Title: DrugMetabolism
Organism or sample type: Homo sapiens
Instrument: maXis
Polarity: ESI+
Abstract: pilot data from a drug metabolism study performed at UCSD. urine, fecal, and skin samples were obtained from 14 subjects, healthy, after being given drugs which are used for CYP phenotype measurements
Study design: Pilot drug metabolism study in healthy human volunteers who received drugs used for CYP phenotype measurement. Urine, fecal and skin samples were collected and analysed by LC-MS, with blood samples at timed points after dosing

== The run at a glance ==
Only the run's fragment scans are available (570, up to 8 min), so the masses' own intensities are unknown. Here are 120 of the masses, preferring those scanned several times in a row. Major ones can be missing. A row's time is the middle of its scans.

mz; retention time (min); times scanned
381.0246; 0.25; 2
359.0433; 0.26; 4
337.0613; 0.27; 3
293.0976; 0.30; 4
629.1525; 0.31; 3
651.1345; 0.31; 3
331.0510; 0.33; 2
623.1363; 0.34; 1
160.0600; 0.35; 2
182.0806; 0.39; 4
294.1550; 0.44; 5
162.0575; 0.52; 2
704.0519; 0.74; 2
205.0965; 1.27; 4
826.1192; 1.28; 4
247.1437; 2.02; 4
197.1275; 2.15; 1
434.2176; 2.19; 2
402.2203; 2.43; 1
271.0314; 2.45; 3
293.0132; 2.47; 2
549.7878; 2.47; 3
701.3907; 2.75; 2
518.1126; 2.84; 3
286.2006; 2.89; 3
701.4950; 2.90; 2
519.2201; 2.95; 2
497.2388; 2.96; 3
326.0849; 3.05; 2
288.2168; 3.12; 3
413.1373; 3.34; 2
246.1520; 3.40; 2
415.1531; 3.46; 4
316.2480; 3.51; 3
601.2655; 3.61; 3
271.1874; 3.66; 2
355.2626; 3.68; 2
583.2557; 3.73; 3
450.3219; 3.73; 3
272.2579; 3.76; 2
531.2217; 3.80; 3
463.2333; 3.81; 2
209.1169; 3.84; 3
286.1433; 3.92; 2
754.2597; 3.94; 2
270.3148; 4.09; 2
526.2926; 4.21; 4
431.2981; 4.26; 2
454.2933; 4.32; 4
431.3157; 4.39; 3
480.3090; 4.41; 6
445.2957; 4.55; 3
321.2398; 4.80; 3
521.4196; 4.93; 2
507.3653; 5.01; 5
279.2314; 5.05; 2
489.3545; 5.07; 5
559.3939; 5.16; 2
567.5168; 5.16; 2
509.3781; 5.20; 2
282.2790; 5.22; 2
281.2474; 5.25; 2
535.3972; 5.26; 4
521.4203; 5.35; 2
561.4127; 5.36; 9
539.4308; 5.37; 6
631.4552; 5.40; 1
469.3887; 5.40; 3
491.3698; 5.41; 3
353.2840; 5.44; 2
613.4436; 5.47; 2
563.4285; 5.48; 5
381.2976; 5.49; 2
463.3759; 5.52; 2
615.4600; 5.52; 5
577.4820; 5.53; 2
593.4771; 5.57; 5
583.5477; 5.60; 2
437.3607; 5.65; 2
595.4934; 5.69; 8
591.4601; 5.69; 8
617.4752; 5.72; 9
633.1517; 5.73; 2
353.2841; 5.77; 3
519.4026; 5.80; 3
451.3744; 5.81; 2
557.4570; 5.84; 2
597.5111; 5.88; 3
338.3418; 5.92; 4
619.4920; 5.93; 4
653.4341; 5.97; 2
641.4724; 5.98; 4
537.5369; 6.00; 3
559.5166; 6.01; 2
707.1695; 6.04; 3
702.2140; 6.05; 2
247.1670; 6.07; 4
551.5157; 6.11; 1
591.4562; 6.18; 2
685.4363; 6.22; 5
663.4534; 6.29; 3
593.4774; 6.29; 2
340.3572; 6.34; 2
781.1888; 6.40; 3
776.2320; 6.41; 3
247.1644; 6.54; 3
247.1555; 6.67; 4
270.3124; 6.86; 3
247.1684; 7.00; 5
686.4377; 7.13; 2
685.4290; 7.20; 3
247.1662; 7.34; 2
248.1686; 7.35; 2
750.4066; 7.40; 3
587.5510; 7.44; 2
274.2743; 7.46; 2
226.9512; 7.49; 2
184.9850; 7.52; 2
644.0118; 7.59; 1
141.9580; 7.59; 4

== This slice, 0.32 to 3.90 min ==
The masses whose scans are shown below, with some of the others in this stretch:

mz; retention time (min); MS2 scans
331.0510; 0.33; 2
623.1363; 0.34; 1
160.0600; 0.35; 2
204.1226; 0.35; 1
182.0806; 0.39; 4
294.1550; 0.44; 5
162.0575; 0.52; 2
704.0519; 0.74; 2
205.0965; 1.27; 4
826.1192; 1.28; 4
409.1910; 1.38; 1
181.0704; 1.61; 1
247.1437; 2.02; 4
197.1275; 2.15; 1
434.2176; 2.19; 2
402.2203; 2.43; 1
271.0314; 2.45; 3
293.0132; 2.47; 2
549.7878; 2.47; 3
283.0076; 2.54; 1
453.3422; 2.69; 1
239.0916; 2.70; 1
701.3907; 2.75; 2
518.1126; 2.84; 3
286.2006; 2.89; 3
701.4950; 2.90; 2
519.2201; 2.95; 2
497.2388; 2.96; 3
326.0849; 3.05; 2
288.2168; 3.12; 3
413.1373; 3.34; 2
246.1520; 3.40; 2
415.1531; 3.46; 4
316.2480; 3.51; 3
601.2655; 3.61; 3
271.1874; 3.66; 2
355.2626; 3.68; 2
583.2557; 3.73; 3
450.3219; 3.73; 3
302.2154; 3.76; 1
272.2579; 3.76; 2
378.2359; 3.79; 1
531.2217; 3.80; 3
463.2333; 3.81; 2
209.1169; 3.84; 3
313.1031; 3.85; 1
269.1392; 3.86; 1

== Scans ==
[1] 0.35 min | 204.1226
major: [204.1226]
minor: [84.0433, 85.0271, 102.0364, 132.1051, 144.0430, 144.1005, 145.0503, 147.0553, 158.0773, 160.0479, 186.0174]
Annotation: Composition C9H18NO4+; not identified further.
Structure candidates for C9H18NO4 [M]+, most likely first: Acetylcarnitine, CC(=O)OC(CC(=O)O)C[N+](C)(C)C, p=0.22; something else, p=0.78

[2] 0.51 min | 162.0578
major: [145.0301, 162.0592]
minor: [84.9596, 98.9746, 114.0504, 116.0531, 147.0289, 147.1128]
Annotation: Ion C6H12NO2S+, likely [M+H]+ of C6H11NO2S; structure open. Likely class: Carboxylic acids and derivatives.
Structure candidates for C6H11NO2S [M+H]+, most likely first: S-allyl-L-cysteine, C=CCSCC(N)C(=O)O, p=0.15; NC1(C(=O)O)CCSCC1, p=0.05; something else, p=0.80

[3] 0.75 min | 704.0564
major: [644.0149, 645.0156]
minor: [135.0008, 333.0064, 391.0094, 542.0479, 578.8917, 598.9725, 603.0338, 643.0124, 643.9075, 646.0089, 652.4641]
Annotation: Best formula C18H20F3N3O23 as [M+H]+; not identified further.

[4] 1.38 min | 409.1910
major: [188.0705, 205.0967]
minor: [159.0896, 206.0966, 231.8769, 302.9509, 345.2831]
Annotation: [2M+H]+ of C11H12N2O2; best candidate, uncertain: Tryptophan, NC(Cc1c[nH]c2ccccc12)C(=O)O. Another ion of the same compound would help confirm this.

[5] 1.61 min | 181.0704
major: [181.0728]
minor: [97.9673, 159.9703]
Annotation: Composition C7H9N4O2+; not identified further. A better scan would help confirm this.

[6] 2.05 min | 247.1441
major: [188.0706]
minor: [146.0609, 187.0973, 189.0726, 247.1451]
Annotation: Composition C14H19N2O2+; not identified further. Likely class: Carboxylic acids and derivatives.

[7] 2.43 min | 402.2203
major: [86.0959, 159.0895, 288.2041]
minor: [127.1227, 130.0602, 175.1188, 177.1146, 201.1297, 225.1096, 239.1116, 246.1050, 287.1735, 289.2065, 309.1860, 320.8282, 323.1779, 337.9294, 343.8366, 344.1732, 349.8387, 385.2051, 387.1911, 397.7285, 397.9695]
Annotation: Low-mass fragments fit 127.1227 C7H15N2+, 86.0959 C5H12N+.

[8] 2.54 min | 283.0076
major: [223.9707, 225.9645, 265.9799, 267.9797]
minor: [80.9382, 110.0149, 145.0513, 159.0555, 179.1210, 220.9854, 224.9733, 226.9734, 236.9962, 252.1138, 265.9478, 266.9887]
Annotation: Ion C11H12BrN2O2+, likely [M+H]+ of C11H11BrN2O2; structure open. Likely class: Indoles and derivatives.
Structure candidates for C11H11BrN2O2 [M+H]+, most likely first: 5-Bromo-tryptophan, NC(Cc1c[nH]c2ccc(Br)cc12)C(=O)O, p=0.21; 2-amino-3-(6-bromo-1H-indol-3-yl)propanoic acid, NC(Cc1c[nH]c2cc(Br)ccc12)C(=O)O, p=0.21; something else, p=0.58

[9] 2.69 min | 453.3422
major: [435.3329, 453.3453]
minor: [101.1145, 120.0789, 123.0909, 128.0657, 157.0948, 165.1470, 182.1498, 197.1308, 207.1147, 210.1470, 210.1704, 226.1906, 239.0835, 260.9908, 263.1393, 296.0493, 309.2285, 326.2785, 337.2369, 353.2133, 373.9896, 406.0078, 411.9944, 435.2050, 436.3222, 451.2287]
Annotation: [M+H]+ of C24H44N4O4; best candidate, uncertain: O=C1CCCCC(=O)NCCCCCCNC(=O)CCCCC(=O)NCCCCCCN1. A better scan would help confirm this.
Structure candidates for C24H44N4O4 [M+H]+, most likely first: O=C1CCCCC(=O)NCCCCCCNC(=O)CCCCC(=O)NCCCCCCN1, p=0.58; O=C1CCCCCNC(=O)CCCCCNC(=O)CCCCCNC(=O)CCCCCN1, p=0.07; something else, p=0.35

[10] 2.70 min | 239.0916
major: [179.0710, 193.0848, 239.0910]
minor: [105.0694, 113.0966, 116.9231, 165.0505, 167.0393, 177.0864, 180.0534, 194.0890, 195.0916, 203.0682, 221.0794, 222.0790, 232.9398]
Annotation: Ion C12H15O5+, likely [M+H]+ of C12H14O5; structure open.
Structure candidates for C12H14O5 [M+H]+, most likely first: 3-carboxy-4-methyl-5-propylene-2-furanpropanoic acid, CC=Cc1oc(CCC(=O)O)c(C(=O)O)c1C, p=0.21; 3,4-dimethyl-5-carboxyethyl-2-furanacrylic acid, Cc1c(C=CC(=O)O)oc(CCC(=O)O)c1C, p=0.04; something else, p=0.75

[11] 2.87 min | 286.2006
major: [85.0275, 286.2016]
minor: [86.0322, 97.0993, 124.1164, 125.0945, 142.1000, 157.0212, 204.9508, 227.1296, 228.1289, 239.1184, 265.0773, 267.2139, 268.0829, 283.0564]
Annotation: Composition C15H28NO4+; not identified further.

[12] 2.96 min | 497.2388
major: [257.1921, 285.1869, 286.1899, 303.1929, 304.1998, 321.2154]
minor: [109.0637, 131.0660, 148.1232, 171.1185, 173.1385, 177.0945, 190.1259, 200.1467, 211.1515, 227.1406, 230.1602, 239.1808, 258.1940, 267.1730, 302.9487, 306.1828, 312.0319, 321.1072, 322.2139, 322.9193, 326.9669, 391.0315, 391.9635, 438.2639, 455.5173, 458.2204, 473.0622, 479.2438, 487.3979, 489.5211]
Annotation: Tentative composition C25H37O10+.

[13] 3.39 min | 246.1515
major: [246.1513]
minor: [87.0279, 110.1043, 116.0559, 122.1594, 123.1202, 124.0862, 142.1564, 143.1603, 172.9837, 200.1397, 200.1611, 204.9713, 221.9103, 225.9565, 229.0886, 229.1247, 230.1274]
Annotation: Composition C12H24NO2S+; not identified further. A better scan would help confirm this.

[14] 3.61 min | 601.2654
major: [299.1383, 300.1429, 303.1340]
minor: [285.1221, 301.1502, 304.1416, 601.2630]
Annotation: Composition C33H37N4O7+; not identified further. Likely class: Tetrapyrroles and derivatives.

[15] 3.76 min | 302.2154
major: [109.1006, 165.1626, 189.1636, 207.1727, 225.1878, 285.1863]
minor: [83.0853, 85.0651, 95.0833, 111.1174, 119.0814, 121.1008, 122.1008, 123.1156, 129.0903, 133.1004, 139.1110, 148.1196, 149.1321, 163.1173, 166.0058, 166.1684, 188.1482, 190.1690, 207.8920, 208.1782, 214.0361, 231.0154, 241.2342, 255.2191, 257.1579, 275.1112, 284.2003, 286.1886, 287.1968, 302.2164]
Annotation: Composition C16H32NO2S+; not identified further.

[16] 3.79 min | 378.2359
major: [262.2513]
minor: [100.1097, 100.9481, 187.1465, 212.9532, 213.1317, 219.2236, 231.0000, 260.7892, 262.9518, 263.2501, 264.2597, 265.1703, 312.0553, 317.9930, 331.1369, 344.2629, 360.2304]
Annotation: Composition C18H37NO5P+; not identified further. A better scan would help confirm this.

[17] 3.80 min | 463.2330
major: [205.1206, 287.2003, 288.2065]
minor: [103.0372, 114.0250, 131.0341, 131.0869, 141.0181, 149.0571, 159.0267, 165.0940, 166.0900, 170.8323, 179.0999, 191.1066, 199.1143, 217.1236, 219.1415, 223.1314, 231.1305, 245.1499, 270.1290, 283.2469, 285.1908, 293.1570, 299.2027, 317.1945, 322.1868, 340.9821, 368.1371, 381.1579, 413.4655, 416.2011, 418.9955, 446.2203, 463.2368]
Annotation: Composition C25H35O8+; not identified further.

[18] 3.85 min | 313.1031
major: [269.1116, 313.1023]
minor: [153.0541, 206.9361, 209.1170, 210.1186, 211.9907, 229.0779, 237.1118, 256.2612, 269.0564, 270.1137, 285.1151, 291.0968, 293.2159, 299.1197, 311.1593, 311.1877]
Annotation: Tentative composition C18H17O5+. A better scan would help confirm this.

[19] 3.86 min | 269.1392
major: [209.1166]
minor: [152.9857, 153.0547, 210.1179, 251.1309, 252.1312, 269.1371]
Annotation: Composition C14H21O5+; not identified further. Another ion of the same compound would help confirm this.

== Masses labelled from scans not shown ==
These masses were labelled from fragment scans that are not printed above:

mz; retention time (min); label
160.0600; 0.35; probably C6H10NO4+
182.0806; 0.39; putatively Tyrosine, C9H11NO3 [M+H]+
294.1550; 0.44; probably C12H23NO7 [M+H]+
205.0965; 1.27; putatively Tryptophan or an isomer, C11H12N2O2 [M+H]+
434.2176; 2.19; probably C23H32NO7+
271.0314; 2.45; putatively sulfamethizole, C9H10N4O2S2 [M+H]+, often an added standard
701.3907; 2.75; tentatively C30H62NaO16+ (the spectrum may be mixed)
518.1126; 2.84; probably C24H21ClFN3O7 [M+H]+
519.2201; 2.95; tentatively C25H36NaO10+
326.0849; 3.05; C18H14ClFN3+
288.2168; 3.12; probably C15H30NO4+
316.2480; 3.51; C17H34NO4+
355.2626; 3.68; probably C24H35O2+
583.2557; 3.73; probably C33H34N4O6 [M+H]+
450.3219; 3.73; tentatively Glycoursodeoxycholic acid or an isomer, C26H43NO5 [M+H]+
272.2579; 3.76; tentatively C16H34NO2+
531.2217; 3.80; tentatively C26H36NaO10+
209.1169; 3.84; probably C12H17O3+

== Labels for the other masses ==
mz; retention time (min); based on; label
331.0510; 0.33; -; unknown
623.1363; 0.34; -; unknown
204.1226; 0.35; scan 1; C9H18NO4+
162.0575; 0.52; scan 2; probably C6H11NO2S [M+H]+
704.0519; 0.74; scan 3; probably C18H20F3N3O23 [M+H]+
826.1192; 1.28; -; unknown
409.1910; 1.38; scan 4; tentatively Tryptophan, C11H12N2O2 [2M+H]+
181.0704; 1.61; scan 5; probably C7H9N4O2+
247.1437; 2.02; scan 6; C14H19N2O2+
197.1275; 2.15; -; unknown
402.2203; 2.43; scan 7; unknown
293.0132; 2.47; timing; probably [M+Na]+ of the molecule that gives 271.0314 (putatively sulfamethizole), often an added standard
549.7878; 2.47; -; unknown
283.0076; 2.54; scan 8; probably C11H11BrN2O2 [M+H]+
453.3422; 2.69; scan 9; tentatively O=C1CCCCC(=O)NCCCCCCNC(=O)CCCCC(=O)NCCCCCCN1, C24H44N4O4 [M+H]+, usually a lab contaminant
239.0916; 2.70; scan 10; probably C12H14O5 [M+H]+
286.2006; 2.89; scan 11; C15H28NO4+
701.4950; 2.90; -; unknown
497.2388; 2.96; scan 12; tentatively C25H37O10+
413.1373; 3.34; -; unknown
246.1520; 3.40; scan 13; probably C12H24NO2S+
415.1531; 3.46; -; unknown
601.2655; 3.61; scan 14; C33H37N4O7+
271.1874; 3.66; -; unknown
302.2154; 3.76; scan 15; C16H32NO2S+
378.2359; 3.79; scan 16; probably C18H37NO5P+
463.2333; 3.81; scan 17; C25H35O8+
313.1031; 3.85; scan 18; tentatively C18H17O5+
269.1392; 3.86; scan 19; probably C14H21O5+

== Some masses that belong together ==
- At 2.45 min, 2 masses probably come from one molecule, putatively sulfamethizole (C9H10N4O2S2), often an added standard: 271.0314 [M+H]+ and 293.0132 [M+Na]+.